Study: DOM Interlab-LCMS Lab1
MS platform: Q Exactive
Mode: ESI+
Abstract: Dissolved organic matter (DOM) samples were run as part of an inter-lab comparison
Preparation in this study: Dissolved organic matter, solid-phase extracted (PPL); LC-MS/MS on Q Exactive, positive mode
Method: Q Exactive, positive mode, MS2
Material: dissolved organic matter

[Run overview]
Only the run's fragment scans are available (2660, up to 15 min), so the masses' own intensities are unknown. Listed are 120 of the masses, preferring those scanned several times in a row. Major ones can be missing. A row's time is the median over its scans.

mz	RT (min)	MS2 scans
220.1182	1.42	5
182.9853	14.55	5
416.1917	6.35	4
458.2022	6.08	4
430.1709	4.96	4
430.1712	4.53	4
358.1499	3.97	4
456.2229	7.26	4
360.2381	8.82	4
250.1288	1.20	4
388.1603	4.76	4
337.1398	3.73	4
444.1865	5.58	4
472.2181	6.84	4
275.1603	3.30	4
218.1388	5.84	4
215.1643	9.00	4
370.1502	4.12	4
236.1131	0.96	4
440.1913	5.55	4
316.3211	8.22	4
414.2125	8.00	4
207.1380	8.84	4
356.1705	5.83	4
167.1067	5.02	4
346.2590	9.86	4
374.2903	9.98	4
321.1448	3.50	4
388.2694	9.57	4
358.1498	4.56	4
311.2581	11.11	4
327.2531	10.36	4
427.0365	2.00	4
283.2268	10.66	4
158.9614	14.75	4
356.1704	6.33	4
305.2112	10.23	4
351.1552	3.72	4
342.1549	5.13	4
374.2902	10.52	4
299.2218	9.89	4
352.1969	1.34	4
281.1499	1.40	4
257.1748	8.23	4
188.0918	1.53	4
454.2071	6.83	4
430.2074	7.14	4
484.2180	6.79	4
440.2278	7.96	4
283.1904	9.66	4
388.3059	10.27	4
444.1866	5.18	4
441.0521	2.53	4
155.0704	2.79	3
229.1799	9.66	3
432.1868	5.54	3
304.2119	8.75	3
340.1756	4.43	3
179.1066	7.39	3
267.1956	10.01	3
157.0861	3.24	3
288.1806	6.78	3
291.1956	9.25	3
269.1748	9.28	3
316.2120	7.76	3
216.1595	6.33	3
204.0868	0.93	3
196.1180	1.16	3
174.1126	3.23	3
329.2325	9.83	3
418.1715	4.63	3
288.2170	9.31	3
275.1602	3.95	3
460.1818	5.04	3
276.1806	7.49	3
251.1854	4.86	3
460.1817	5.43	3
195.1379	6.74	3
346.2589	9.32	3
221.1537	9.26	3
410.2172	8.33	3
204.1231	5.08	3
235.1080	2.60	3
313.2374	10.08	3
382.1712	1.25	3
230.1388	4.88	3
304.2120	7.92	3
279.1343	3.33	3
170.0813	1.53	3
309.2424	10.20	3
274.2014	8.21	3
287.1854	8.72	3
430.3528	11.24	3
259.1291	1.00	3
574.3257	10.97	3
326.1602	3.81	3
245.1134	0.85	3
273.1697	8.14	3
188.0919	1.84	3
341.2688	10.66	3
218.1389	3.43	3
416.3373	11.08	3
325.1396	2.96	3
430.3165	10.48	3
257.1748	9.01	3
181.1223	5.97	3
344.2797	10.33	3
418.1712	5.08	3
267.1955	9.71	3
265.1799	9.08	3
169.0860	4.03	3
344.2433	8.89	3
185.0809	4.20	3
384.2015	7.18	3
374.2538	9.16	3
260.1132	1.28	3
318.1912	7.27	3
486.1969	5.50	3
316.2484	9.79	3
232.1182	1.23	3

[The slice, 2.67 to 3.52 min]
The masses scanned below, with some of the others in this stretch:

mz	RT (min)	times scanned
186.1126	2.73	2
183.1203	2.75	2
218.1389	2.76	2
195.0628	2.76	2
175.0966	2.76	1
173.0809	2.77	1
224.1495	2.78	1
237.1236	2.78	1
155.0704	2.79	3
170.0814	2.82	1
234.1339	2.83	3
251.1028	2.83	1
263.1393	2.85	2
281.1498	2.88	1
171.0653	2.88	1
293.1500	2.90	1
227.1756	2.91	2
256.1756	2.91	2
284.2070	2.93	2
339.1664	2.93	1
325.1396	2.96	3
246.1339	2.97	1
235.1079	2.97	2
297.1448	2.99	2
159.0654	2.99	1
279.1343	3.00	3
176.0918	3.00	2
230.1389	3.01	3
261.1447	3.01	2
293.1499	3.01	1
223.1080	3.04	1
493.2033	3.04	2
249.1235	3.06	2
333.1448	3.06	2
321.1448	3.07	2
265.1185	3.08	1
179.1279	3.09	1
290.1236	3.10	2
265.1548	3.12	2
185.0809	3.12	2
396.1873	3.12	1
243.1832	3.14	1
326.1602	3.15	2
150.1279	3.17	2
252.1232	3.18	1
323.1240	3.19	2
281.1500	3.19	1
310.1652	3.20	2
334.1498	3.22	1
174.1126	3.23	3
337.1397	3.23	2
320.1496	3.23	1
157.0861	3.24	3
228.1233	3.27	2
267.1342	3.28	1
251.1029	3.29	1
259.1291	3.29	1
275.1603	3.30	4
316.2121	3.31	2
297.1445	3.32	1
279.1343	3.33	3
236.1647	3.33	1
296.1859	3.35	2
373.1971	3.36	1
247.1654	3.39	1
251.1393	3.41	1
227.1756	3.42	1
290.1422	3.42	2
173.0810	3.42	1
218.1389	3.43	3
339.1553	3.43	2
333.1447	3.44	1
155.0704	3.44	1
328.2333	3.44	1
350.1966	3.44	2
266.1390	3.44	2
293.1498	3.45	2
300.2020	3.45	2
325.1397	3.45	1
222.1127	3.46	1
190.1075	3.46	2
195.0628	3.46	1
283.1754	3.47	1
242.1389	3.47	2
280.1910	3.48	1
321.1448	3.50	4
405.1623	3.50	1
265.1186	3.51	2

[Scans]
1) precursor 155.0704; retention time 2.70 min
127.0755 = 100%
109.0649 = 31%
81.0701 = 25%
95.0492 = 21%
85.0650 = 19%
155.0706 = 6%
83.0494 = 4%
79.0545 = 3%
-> Composition C8H11O3+; not identified further.
Fragment ions:
- 155.0706 = C8H11O3+ precursor
- 127.0755 = C7H11O2+ loss of CO
- 109.0649 = C7H9O+ loss of CH2O2
- 95.0492 = C6H7O+ loss of C2H4O2
- 85.0650 = C5H9O+ loss of C3H2O2
- 81.0701 = C6H9+ loss of C2H2O3

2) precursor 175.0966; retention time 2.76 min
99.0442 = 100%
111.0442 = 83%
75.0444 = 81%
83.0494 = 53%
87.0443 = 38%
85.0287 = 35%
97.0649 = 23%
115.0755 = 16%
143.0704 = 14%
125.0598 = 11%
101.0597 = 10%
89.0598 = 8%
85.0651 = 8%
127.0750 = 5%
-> Composition C8H15O4+; not identified further.
Fragment ions:
- 143.0704 = C7H11O3+ loss of CH4O
- 127.0750 = C7H11O2+ loss of CH4O2
- 125.0598 = C7H9O2+
- 115.0755 = C6H11O2+ loss of C2H4O2
- 111.0442 = C6H7O2+
- 101.0597 = C5H9O2+ loss of C3H6O2
- 99.0442 = C5H7O2+ loss of C3H8O2
- 97.0649 = C6H9O+ loss of C2H6O3
- 89.0598 = C4H9O2+ loss of C4H6O2
- 87.0443 = C4H7O2+ loss of C4H8O2
- 85.0651 = C5H9O+ loss of C3H6O3
- 85.0287 = C4H5O2+ loss of C4H10O2
- 83.0494 = C5H7O+ loss of C3H8O3
- 75.0444 = C3H7O2+

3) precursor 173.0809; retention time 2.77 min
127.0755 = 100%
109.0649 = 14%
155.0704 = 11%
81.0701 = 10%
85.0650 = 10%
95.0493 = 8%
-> C8H13O4+; most likely C8H12O4 as [M+H]+. No structure assigned.
Fragment ions:
- 155.0704 = C8H11O3+ loss of H2O
- 127.0755 = C7H11O2+ loss of CH2O2
- 109.0649 = C7H9O+ loss of CH2O2 + H2O
- 95.0493 = C6H7O+ loss of C2H6O3
- 85.0650 = C5H9O+ loss of C3H4O3
- 81.0701 = C6H9+ loss of C2H4O4

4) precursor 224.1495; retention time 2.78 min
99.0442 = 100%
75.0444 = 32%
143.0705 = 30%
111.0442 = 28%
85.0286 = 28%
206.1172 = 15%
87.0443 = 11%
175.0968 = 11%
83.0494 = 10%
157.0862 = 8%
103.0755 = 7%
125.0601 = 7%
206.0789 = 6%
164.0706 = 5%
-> C9H22NO5+; most likely C9H18O5 as [M+NH4]+. No structure assigned. Likely class: Organooxygen compounds.
Fragment ions:
- 175.0968 = C8H15O4+
- 157.0862 = C8H13O3+
- 143.0705 = C7H11O3+
- 125.0601 = C7H9O2+
- 111.0442 = C6H7O2+
- 103.0755 = C5H11O2+
- 99.0442 = C5H7O2+
- 87.0443 = C4H7O2+
- 85.0286 = C4H5O2+
- 83.0494 = C5H7O+
- 75.0444 = C3H7O2+

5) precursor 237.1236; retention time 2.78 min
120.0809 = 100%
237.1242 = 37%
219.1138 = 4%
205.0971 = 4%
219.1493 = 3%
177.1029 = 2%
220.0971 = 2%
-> C12H17N2O3+; most likely C12H16N2O3 as [M+H]+. No structure assigned. Likely class: Carboxylic acids and derivatives.
Fragment ions:
- 237.1242 = C12H17N2O3+ precursor
- 219.1138 = C12H15N2O2+ loss of H2O
- 205.0971 = C11H13N2O2+ loss of CH4O
- 120.0809 = C8H10N+
Possible structures for C12H16N2O3 [M+H]+ (probability):
- 2-(ethylcarbamoylamino)-3-phenylpropanoic acid, CCNC(=O)NC(Cc1ccccc1)C(=O)O (0.14)
- Ala-phe, CC(N)C(=O)NC(Cc1ccccc1)C(=O)O (0.11)
- beta-Ala-Phe, NCCC(=O)NC(Cc1ccccc1)C(=O)O (0.05)
- other (0.70)

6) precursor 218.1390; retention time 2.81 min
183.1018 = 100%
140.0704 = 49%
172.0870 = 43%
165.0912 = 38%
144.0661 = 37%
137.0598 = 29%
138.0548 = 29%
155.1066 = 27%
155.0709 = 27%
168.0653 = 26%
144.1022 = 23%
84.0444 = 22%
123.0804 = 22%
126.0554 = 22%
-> Composition C10H20NO4+; not identified further.
Fragment ions:
- 183.1018 = C10H15O3+ loss of H2O + NH3
- 165.0912 = C10H13O2+ loss of 2 H2O + NH3
- 155.1066 = C9H15O2+ loss of CH5NO2
- 155.0709 = C8H11O3+
- 137.0598 = C8H9O2+
- 123.0804 = C8H11O+

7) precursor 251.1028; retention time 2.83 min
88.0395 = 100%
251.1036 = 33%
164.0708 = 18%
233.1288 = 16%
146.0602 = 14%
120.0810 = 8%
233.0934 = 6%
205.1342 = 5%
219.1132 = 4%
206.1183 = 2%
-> Composition C12H15N2O4+; not identified further.
Fragment ions:
- 251.1036 = C12H15N2O4+ precursor
- 164.0708 = C9H10NO2+ loss of C3H5NO2
- 146.0602 = C9H8NO+
- 120.0810 = C8H10N+
- 88.0395 = C3H6NO2+

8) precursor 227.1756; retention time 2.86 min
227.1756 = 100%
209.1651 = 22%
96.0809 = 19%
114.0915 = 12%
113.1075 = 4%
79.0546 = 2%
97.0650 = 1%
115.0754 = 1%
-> Composition C12H23N2O2+; not identified further.
Fragment ions:
- 227.1756 = C12H23N2O2+ precursor
- 209.1651 = C12H21N2O+ loss of H2O
- 114.0915 = C6H12NO+
- 113.1075 = C6H13N2+
- 96.0809 = C6H10N+
- 79.0546 = C6H7+

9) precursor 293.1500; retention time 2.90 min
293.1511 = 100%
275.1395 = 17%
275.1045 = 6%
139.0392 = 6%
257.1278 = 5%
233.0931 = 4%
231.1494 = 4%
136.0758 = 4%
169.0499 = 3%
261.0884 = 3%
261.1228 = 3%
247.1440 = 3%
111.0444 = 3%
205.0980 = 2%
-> C15H21N2O4+; most likely C15H20N2O4 as [M+H]+. No structure assigned.
Fragment ions:
- 293.1511 = C15H21N2O4+ precursor
- 275.1395 = C15H19N2O3+ loss of H2O
- 261.1228 = C14H17N2O3+ loss of CH4O
- 257.1278 = C15H17N2O2+ loss of 2 H2O
- 247.1440 = C14H19N2O2+ loss of CH2O2
- 233.0931 = C12H13N2O3+ loss of C3H8O
- 231.1494 = C14H19N2O+ loss of CH2O3
- 205.0980 = C11H13N2O2+ loss of C4H8O2
- 169.0499 = C8H9O4+
- 139.0392 = C7H7O3+
- 136.0758 = C8H10NO+
- 111.0444 = C6H7O2+

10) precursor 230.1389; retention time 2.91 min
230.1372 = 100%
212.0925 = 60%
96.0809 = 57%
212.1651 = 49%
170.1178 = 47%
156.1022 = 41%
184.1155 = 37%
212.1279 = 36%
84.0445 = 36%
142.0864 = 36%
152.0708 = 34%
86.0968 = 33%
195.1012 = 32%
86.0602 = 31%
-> C11H20NO4+; most likely C11H19NO4 as [M+H]+. No structure assigned.
Fragment ions:
- 230.1372 = C11H20NO4+ precursor
- 212.1279 = C11H18NO3+ loss of H2O
- 195.1012 = C11H15O3+ loss of H2O + NH3
- 170.1178 = C9H16NO2+ loss of C2H4O2
- 156.1022 = C8H14NO2+ loss of C3H6O2
- 152.0708 = C8H10NO2+
- 142.0864 = C7H12NO2+ loss of C4H8O2
- 96.0809 = C6H10N+
- 86.0968 = C5H12N+
- 86.0602 = C4H8NO+
- 84.0445 = C4H6NO+

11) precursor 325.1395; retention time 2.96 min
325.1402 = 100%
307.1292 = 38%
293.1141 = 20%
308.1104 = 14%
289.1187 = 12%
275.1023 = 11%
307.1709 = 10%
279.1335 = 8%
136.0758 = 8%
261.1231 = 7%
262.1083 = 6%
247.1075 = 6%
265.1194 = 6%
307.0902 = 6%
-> C15H21N2O6+; most likely C15H20N2O6 as [M+H]+. No structure assigned.
Fragment ions:
- 325.1402 = C15H21N2O6+ precursor
- 307.1292 = C15H19N2O5+ loss of H2O
- 293.1141 = C14H17N2O5+ loss of CH4O
- 289.1187 = C15H17N2O4+ loss of 2 H2O
- 279.1335 = C14H19N2O4+ loss of CH2O2
- 275.1023 = C14H15N2O4+
- 265.1194 = C13H17N2O4+ loss of C2H4O2
- 262.1083 = C14H16NO4+ loss of CH5NO2
- 261.1231 = C14H17N2O3+ loss of CH2O2 + H2O
- 247.1075 = C13H15N2O3+ loss of C2H6O3
- 136.0758 = C8H10NO+

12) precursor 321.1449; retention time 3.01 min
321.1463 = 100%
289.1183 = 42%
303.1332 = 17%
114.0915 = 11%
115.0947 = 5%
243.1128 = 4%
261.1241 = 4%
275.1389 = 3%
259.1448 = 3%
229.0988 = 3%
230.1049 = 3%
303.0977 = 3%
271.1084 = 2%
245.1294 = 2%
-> Composition C16H21N2O5+; not identified further. This scan alone may not settle the call.
Fragment ions:
- 321.1463 = C16H21N2O5+ precursor
- 289.1183 = C15H17N2O4+ loss of CH4O
- 275.1389 = C15H19N2O3+ loss of CH2O2
- 271.1084 = C15H15N2O3+
- 261.1241 = C14H17N2O3+ loss of C2H4O2
- 259.1448 = C15H19N2O2+ loss of CH2O3
- 245.1294 = C14H17N2O2+ loss of C2H4O3
- 243.1128 = C14H15N2O2+ loss of C2H6O3
- 114.0915 = C6H12NO+

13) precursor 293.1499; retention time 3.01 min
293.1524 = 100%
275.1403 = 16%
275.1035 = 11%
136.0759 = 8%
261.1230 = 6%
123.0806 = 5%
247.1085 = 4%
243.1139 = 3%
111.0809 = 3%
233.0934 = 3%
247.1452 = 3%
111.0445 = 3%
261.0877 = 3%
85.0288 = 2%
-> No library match. No formula scored well. Neutral losses: H2O to 275.1403, CH4O to 261.1230, CH2O2 to 247.1452, C2H6O to 247.1085. Low-mass fragments fit 136.0759 C8H10NO+, 123.0806 C8H11O+, 111.0809 C7H11O+, 111.0445 C6H7O2+, 85.0288 C4H5O2+.

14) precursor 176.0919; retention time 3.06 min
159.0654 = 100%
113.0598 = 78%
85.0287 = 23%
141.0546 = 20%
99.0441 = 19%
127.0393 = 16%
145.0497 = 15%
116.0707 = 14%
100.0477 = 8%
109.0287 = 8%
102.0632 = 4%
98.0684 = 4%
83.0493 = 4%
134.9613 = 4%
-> Formula only (level 4): ion C7H14NO4+; adduct uncertain.
Fragment ions:
- 159.0654 = C7H11O4+ loss of NH3
- 145.0497 = C6H9O4+ loss of CH5N
- 141.0546 = C7H9O3+ loss of H2O + NH3
- 127.0393 = C6H7O3+
- 116.0707 = C5H10NO2+ loss of C2H4O2
- 113.0598 = C6H9O2+ loss of CH5NO2
- 109.0287 = C6H5O2+
- 99.0441 = C5H7O2+ loss of C2H7NO2
- 85.0287 = C4H5O2+ loss of C3H9NO2

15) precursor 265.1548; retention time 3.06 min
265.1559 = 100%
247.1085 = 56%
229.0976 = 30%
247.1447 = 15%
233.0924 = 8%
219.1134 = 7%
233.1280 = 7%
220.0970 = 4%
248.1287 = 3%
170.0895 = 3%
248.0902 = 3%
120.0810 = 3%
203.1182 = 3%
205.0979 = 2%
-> Composition C14H21N2O3+; not identified further. This scan alone may not settle the call.

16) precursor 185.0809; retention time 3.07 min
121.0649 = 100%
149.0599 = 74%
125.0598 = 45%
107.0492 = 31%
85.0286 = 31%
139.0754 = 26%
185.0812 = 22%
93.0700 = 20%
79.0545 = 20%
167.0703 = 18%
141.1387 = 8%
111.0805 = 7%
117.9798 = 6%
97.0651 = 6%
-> Composition C9H13O4+; not identified further.
Fragment ions:
- 185.0812 = C9H13O4+ precursor
- 167.0703 = C9H11O3+ loss of H2O
- 149.0599 = C9H9O2+ loss of 2 H2O
- 139.0754 = C8H11O2+ loss of CH2O2
- 125.0598 = C7H9O2+ loss of C2H4O2
- 121.0649 = C8H9O+ loss of CH2O2 + H2O
- 111.0805 = C7H11O+ loss of C2H2O3
- 107.0492 = C7H7O+ loss of C2H6O3
- 97.0651 = C6H9O+ loss of C3H4O3
- 93.0700 = C7H9+ loss of C2H4O4
- 85.0286 = C4H5O2+
- 79.0545 = C6H7+

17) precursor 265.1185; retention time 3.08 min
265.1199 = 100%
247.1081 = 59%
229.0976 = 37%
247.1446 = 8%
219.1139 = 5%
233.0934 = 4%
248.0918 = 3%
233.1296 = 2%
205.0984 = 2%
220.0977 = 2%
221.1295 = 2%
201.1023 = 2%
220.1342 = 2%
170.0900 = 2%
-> Composition C13H17N2O4+; not identified further. Possibly formed in the source.
Fragment ions:
- 265.1199 = C13H17N2O4+ precursor
- 248.0918 = C13H14NO4+ loss of NH3
- 247.1081 = C13H15N2O3+ loss of H2O
- 229.0976 = C13H13N2O2+ loss of 2 H2O
- 219.1139 = C12H15N2O2+ loss of CH2O2

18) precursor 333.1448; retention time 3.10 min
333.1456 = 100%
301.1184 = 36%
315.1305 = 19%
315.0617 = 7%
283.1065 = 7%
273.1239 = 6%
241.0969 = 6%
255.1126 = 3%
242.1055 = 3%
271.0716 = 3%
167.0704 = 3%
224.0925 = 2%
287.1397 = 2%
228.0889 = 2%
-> C17H21N2O5+; most likely C17H20N2O5 as [M+H]+. No structure assigned.
Fragment ions:
- 333.1456 = C17H21N2O5+ precursor
- 301.1184 = C16H17N2O4+ loss of CH4O
- 287.1397 = C16H19N2O3+ loss of CH2O2
- 273.1239 = C15H17N2O3+ loss of C2H4O2
- 271.0716 = C14H11N2O4+
- 255.1126 = C15H15N2O2+ loss of C2H6O3
- 241.0969 = C14H13N2O2+ loss of C3H8O3
- 224.0925 = C11H14NO4+
- 167.0704 = C9H11O3+

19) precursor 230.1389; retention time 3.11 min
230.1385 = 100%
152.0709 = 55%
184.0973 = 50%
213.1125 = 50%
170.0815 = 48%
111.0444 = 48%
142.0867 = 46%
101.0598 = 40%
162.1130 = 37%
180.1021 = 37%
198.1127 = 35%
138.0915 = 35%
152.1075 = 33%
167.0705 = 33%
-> Composition C11H20NO4+; not identified further.
Fragment ions:
- 230.1385 = C11H20NO4+ precursor
- 213.1125 = C11H17O4+ loss of NH3
- 198.1127 = C10H16NO3+ loss of CH4O
- 184.0973 = C9H14NO3+ loss of C2H6O
- 180.1021 = C10H14NO2+
- 170.0815 = C8H12NO3+ loss of C3H8O
- 167.0705 = C9H11O3+
- 162.1130 = C7H16NO3+ loss of C4H4O
- 152.1075 = C9H14NO+ loss of C2H6O3
- 152.0709 = C8H10NO2+
- 142.0867 = C7H12NO2+ loss of C4H8O2
- 138.0915 = C8H12NO+ loss of C3H8O3
- 111.0444 = C6H7O2+
- 101.0598 = C5H9O2+

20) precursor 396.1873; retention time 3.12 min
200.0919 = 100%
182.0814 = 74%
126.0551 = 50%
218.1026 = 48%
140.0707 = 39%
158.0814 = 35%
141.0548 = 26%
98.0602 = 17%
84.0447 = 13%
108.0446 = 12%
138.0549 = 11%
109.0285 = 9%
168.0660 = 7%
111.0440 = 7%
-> C16H30NO10+; most likely C16H29NO10 as [M+H]+. No structure assigned. Likely class: Organooxygen compounds.
Fragment ions:
- 218.1026 = C9H16NO5+
- 200.0919 = C9H14NO4+
- 182.0814 = C9H12NO3+
- 168.0660 = C8H10NO3+
- 158.0814 = C7H12NO3+
- 141.0548 = C7H9O3+
- 140.0707 = C7H10NO2+
- 138.0549 = C7H8NO2+
- 126.0551 = C6H8NO2+
- 111.0440 = C6H7O2+
- 109.0285 = C6H5O2+
- 108.0446 = C6H6NO+
- 98.0602 = C5H8NO+
- 84.0447 = C4H6NO+

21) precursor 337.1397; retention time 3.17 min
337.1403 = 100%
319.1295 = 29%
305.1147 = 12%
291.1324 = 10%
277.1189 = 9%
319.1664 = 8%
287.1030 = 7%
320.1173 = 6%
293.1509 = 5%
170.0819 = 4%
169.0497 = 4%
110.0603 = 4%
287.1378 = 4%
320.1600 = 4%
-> Ion formula probably C16H21N2O6+.
Fragment ions:
- 337.1403 = C16H21N2O6+ precursor
- 319.1295 = C16H19N2O5+ loss of H2O
- 293.1509 = C15H21N2O4+ loss of CO2
- 287.1030 = C15H15N2O4+
- 277.1189 = C14H17N2O4+ loss of C2H4O2
- 170.0819 = C8H12NO3+
- 169.0497 = C8H9O4+
- 110.0603 = C6H8NO+

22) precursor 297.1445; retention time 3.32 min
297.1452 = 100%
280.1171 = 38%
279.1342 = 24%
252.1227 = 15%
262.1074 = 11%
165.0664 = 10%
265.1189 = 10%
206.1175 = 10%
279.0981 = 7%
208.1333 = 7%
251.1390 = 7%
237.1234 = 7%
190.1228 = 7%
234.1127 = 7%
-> Composition C14H21N2O5+; not identified further.
Fragment ions:
- 297.1452 = C14H21N2O5+ precursor
- 279.1342 = C14H19N2O4+ loss of H2O
- 265.1189 = C13H17N2O4+ loss of CH4O
- 262.1074 = C14H16NO4+ loss of H2O + NH3
- 252.1227 = C13H18NO4+ loss of CH3NO
- 251.1390 = C13H19N2O3+ loss of CH2O2
- 237.1234 = C12H17N2O3+ loss of C2H4O2
- 234.1127 = C13H16NO3+ loss of CH5NO2
- 208.1333 = C12H18NO2+ loss of C2H3NO3
- 206.1175 = C12H16NO2+ loss of C2H5NO3
- 190.1228 = C12H16NO+
- 165.0664 = C8H9N2O2+

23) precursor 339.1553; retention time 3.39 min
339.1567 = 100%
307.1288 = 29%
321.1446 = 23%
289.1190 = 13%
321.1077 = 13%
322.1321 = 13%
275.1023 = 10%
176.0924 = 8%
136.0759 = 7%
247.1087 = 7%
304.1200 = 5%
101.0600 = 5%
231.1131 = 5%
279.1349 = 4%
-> Composition C16H23N2O6+; not identified further.
Fragment ions:
- 339.1567 = C16H23N2O6+ precursor
- 321.1446 = C16H21N2O5+ loss of H2O
- 307.1288 = C15H19N2O5+ loss of CH4O
- 289.1190 = C15H17N2O4+
- 279.1349 = C14H19N2O4+ loss of C2H4O2
- 275.1023 = C14H15N2O4+
- 247.1087 = C13H15N2O3+ loss of C3H8O3
- 231.1131 = C13H15N2O2+
- 176.0924 = C7H14NO4+
- 136.0759 = C8H10NO+
- 101.0600 = C5H9O2+

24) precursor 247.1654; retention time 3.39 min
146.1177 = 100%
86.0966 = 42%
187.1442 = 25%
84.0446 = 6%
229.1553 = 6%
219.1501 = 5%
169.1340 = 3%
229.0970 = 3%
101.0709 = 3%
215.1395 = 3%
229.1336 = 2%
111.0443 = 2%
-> Composition C11H23N2O4+; not identified further. Likely class: Carboxylic acids and derivatives.
Fragment ions:
- 229.1553 = C11H21N2O3+ loss of H2O
- 187.1442 = C9H19N2O2+ loss of C2H4O2
- 146.1177 = C7H16NO2+
- 86.0966 = C5H12N+
- 84.0446 = C4H6NO+

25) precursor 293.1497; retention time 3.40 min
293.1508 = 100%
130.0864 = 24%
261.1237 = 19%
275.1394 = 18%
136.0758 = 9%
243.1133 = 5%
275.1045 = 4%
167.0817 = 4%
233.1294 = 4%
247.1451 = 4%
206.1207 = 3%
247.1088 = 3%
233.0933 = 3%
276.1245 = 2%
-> Ion formula probably C15H21N2O4+.
Fragment ions:
- 293.1508 = C15H21N2O4+ precursor
- 275.1394 = C15H19N2O3+ loss of H2O
- 261.1237 = C14H17N2O3+ loss of CH4O
- 247.1451 = C14H19N2O2+ loss of CH2O2
- 247.1088 = C13H15N2O3+ loss of C2H6O
- 243.1133 = C14H15N2O2+
- 233.1294 = C13H17N2O2+ loss of C2H4O2
- 167.0817 = C8H11N2O2+
- 136.0758 = C8H10NO+
- 130.0864 = C6H12NO2+

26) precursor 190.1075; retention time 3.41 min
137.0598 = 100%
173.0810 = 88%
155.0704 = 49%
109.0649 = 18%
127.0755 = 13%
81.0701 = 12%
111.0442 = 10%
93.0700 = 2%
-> Composition C8H16NO4+; not identified further.
Fragment ions:
- 173.0810 = C8H13O4+ loss of NH3
- 155.0704 = C8H11O3+ loss of H2O + NH3
- 137.0598 = C8H9O2+ loss of 2 H2O + NH3
- 127.0755 = C7H11O2+ loss of CH5NO2
- 111.0442 = C6H7O2+
- 109.0649 = C7H9O+
- 81.0701 = C6H9+

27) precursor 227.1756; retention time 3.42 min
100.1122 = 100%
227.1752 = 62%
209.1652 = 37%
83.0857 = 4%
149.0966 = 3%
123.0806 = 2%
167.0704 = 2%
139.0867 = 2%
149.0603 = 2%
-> Composition C12H23N2O2+; not identified further.
Fragment ions:
- 227.1752 = C12H23N2O2+ precursor
- 209.1652 = C12H21N2O+ loss of H2O
- 100.1122 = C6H14N+
- 83.0857 = C6H11+

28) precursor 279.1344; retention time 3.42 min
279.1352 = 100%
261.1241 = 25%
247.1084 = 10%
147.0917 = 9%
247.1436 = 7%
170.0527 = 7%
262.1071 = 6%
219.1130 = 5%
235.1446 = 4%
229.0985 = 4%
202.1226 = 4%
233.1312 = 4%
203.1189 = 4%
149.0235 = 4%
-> Ion formula probably C14H19N2O4+.
Fragment ions:
- 279.1352 = C14H19N2O4+ precursor
- 262.1071 = C14H16NO4+ loss of NH3
- 261.1241 = C14H17N2O3+ loss of H2O
- 247.1084 = C13H15N2O3+ loss of CH4O
- 235.1446 = C13H19N2O2+ loss of CO2
- 219.1130 = C12H15N2O2+ loss of C2H4O2
- 203.1189 = C12H15N2O+ loss of C2H4O3
- 202.1226 = C13H16NO+ loss of CH3NO3
- 149.0235 = C8H5O3+
- 147.0917 = C9H11N2+

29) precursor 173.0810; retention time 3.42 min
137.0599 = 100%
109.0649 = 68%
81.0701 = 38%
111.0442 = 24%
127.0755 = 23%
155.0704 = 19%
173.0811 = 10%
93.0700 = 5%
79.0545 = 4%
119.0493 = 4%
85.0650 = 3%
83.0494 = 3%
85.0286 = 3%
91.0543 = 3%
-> Composition C8H13O4+; not identified further.
Fragment ions:
- 173.0811 = C8H13O4+ precursor
- 155.0704 = C8H11O3+ loss of H2O
- 137.0599 = C8H9O2+ loss of 2 H2O
- 127.0755 = C7H11O2+ loss of CH2O2
- 111.0442 = C6H7O2+ loss of C2H6O2
- 109.0649 = C7H9O+ loss of CH2O2 + H2O
- 93.0700 = C7H9+ loss of CH4O4
- 81.0701 = C6H9+ loss of C2H4O4

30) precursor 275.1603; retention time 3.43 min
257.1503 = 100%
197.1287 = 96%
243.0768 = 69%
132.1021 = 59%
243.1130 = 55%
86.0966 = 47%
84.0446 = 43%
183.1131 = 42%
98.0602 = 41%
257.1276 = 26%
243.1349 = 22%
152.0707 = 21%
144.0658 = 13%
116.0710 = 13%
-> C12H23N2O5+; most likely C12H22N2O5 as [M+H]+. No structure assigned. Likely class: Carboxylic acids and derivatives.
Fragment ions:
- 257.1503 = C12H21N2O4+ loss of H2O
- 243.1349 = C11H19N2O4+ loss of CH4O
- 197.1287 = C10H17N2O2+ loss of C2H6O3
- 183.1131 = C9H15N2O2+ loss of C3H8O3
- 144.0658 = C6H10NO3+
- 132.1021 = C6H14NO2+
- 116.0710 = C5H10NO2+
- 98.0602 = C5H8NO+
- 86.0966 = C5H12N+
- 84.0446 = C4H6NO+

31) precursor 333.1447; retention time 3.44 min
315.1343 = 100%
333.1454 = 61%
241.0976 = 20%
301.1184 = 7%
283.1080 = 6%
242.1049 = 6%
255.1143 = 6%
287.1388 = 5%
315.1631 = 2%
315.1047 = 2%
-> Composition C17H21N2O5+; not identified further.
Fragment ions:
- 333.1454 = C17H21N2O5+ precursor
- 315.1343 = C17H19N2O4+ loss of H2O
- 301.1184 = C16H17N2O4+ loss of CH4O
- 287.1388 = C16H19N2O3+ loss of CH2O2
- 283.1080 = C16H15N2O3+
- 241.0976 = C14H13N2O2+ loss of C3H8O3

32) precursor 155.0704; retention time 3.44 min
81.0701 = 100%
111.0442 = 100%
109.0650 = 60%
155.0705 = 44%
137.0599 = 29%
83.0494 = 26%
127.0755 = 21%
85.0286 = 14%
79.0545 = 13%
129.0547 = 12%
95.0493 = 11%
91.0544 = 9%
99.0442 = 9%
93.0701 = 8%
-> Composition C8H11O3+; not identified further.
Fragment ions:
- 155.0705 = C8H11O3+ precursor
- 137.0599 = C8H9O2+ loss of H2O
- 129.0547 = C6H9O3+ loss of C2H2
- 127.0755 = C7H11O2+ loss of CO
- 111.0442 = C6H7O2+ loss of C2H4O
- 109.0650 = C7H9O+ loss of CH2O2
- 99.0442 = C5H7O2+ loss of C3H4O
- 95.0493 = C6H7O+ loss of C2H4O2
- 93.0701 = C7H9+ loss of CH2O3
- 91.0544 = C7H7+ loss of CH2O2 + H2O
- 85.0286 = C4H5O2+ loss of C4H6O
- 83.0494 = C5H7O+ loss of C3H4O2
- 81.0701 = C6H9+ loss of C2H2O3
- 79.0545 = C6H7+ loss of C2H4O3

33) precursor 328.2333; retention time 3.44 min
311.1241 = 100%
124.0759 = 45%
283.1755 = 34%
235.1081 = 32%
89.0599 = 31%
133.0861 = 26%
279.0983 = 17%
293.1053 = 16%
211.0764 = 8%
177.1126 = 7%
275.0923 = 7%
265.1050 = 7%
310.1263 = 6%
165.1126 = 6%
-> Ion formula probably C14H34NO7+. The call may need more than this one scan.

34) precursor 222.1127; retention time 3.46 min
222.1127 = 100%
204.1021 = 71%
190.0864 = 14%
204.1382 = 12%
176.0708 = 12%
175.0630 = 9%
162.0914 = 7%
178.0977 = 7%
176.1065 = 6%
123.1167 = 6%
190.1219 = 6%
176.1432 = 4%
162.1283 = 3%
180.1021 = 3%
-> Composition C12H16NO3+; not identified further.
Fragment ions:
- 222.1127 = C12H16NO3+ precursor
- 204.1021 = C12H14NO2+ loss of H2O
- 190.0864 = C11H12NO2+ loss of CH4O
- 180.1021 = C10H14NO2+ loss of C2H2O
- 176.1065 = C11H14NO+ loss of CH2O2
- 176.0708 = C10H10NO2+ loss of C2H6O
- 175.0630 = C10H9NO2+•
- 162.0914 = C10H12NO+ loss of C2H4O2
- 123.1167 = C9H15+ loss of C3HNO3

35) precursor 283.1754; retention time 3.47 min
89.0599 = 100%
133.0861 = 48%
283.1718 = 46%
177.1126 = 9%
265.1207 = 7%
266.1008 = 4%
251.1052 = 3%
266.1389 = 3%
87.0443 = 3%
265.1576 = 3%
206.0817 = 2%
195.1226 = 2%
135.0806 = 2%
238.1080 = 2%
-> [M+H]+ of C12H26O7, probably Hexaethylene glycol, OCCOCCOCCOCCOCCOCCO. Likely class: Organooxygen compounds.
Fragment ions:
- 177.1126 = C8H17O4+
- 133.0861 = C6H13O3+
- 89.0599 = C4H9O2+
Possible structures for C12H26O7 [M+H]+ (probability):
- Hexaethylene glycol, OCCOCCOCCOCCOCCOCCO (0.83)
- other (0.17)

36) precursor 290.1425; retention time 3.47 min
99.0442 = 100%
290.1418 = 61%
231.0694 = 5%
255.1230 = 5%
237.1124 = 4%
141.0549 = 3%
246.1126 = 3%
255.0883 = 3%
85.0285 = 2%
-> Composition C13H24NO4S+; not identified further.
Fragment ions:
- 290.1418 = C13H24NO4S+ precursor
- 231.0694 = C10H15O4S+ loss of C3H9N
- 99.0442 = C5H7O2+

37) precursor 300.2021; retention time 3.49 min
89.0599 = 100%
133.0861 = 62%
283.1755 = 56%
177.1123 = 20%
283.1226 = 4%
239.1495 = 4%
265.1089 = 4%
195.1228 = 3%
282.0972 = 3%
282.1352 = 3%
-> Comes out with scan 35, and together they fit one molecule, C12H26O7, as [M+H]+ there and [M+NH4]+ here. Best structure, with high confidence: Hexaethylene glycol, OCCOCCOCCOCCOCCOCCO (C12H26O7, [M+NH4]+). Likely class: Organooxygen compounds.
Fragment ions:
- 283.1755 = C12H27O7+ loss of NH3
- 239.1495 = C10H23O6+ loss of C2H7NO
- 133.0861 = C6H13O3+
- 89.0599 = C4H9O2+
Possible structures for C12H26O7 [M+NH4]+ (probability):
- Hexaethylene glycol, OCCOCCOCCOCCOCCOCCO (0.95)
- other (0.05)

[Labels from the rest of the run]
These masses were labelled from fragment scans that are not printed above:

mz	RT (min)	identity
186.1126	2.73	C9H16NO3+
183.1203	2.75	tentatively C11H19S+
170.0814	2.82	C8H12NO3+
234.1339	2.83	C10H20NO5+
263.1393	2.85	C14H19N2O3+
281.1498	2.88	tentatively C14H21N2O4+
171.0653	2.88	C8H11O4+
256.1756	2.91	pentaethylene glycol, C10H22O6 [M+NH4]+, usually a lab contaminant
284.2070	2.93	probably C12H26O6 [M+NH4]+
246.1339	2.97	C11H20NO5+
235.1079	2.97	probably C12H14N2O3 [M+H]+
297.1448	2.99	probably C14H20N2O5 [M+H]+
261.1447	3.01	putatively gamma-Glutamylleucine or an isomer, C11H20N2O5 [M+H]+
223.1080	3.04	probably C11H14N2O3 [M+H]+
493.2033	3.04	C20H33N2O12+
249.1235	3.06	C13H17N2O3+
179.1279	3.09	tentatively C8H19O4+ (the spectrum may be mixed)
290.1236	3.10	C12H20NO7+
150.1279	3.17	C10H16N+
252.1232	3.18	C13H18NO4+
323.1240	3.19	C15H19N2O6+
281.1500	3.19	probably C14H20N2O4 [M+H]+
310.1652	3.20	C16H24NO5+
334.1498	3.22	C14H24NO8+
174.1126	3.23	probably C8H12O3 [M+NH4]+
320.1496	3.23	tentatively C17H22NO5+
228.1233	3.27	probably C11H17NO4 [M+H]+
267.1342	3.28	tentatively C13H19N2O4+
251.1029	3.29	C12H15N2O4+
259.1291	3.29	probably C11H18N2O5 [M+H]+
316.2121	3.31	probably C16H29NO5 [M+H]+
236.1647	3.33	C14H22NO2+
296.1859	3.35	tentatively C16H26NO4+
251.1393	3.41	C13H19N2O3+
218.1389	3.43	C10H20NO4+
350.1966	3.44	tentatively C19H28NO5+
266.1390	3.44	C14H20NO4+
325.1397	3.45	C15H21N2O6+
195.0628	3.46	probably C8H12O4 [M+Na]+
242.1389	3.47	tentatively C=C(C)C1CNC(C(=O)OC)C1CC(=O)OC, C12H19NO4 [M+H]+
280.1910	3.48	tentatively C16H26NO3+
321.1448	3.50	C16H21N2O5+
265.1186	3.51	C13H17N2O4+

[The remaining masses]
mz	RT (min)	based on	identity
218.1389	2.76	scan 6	C10H20NO4+
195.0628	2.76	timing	probably [M+Na]+ of the molecule that gives 173.0809 (C8H12O4)
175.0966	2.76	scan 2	C8H15O4+
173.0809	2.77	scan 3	probably C8H12O4 [M+H]+
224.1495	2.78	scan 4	probably C9H18O5 [M+NH4]+
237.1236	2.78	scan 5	probably C12H16N2O3 [M+H]+
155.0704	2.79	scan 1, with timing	probably [M+H-H2O]+ of the molecule that gives 173.0809 (C8H12O4)
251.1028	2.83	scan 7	C12H15N2O4+
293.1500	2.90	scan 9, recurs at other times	probably C15H20N2O4 [M+H]+ (perhaps background, or a peak's tail)
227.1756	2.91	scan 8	C12H23N2O2+
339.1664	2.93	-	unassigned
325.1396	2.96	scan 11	probably C15H20N2O6 [M+H]+
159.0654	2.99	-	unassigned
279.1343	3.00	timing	probably [M+H-H2O]+ of the molecule that gives 297.1448 (C14H20N2O5)
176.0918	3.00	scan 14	C7H14NO4+
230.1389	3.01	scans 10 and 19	probably C11H19NO4 [M+H]+
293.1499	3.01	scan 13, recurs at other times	unassigned (perhaps background, or a peak's tail)
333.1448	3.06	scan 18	probably C17H20N2O5 [M+H]+
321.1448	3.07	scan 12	probably C16H21N2O5+
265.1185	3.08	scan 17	C13H17N2O4+
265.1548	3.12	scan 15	probably C14H21N2O3+
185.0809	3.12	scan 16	C9H13O4+
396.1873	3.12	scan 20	probably C16H29NO10 [M+H]+
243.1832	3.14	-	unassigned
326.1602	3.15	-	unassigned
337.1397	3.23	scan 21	tentatively C16H21N2O6+
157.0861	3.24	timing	probably [M+H]+ of the molecule that gives 174.1126 (C8H12O3)
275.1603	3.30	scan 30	probably C12H22N2O5 [M+H]+
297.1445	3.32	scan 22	C14H21N2O5+
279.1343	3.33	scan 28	tentatively C14H19N2O4+
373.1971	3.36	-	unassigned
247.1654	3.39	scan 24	C11H23N2O4+
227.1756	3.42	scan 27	C12H23N2O2+
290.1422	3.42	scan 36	C13H24NO4S+
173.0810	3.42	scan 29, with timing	probably [M+H]+ of the molecule that gives 195.0628 (C8H12O4)
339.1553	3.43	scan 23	C16H23N2O6+
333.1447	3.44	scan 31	C17H21N2O5+
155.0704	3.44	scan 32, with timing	probably [M+H-H2O]+ of the molecule that gives 195.0628 (C8H12O4)
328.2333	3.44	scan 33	tentatively C14H34NO7+
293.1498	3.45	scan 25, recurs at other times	tentatively C15H21N2O4+ (perhaps background, or a peak's tail)
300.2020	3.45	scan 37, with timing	probably [M+NH4]+ of the molecule that gives 283.1754 (likely Hexaethylene glycol), usually a lab contaminant
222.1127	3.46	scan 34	C12H16NO3+
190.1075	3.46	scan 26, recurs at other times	C8H16NO4+ (perhaps background, or a peak's tail)
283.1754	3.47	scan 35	likely Hexaethylene glycol, C12H26O7 [M+H]+, usually a lab contaminant
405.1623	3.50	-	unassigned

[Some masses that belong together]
- At 2.77 min, 3 masses probably come from one molecule, C8H12O4: 173.0809 [M+H]+, 195.0628 [M+Na]+ and 155.0704 [M+H-H2O]+.
- At 2.99 min, 2 masses probably come from one molecule, C14H20N2O5: 297.1448 [M+H]+ and 279.1343 [M+H-H2O]+.
- At 3.23 min, 2 masses probably come from one molecule, C8H12O3: 174.1126 [M+NH4]+ and 157.0861 [M+H]+.
- At 3.46 min, 3 masses probably come from one molecule, C8H12O4: 195.0628 [M+Na]+, 173.0810 [M+H]+ and 155.0704 [M+H-H2O]+.
- At 3.47 min, 2 masses probably come from one molecule, likely Hexaethylene glycol (C12H26O7), usually a lab contaminant: 283.1754 [M+H]+ and 300.2020 [M+NH4]+.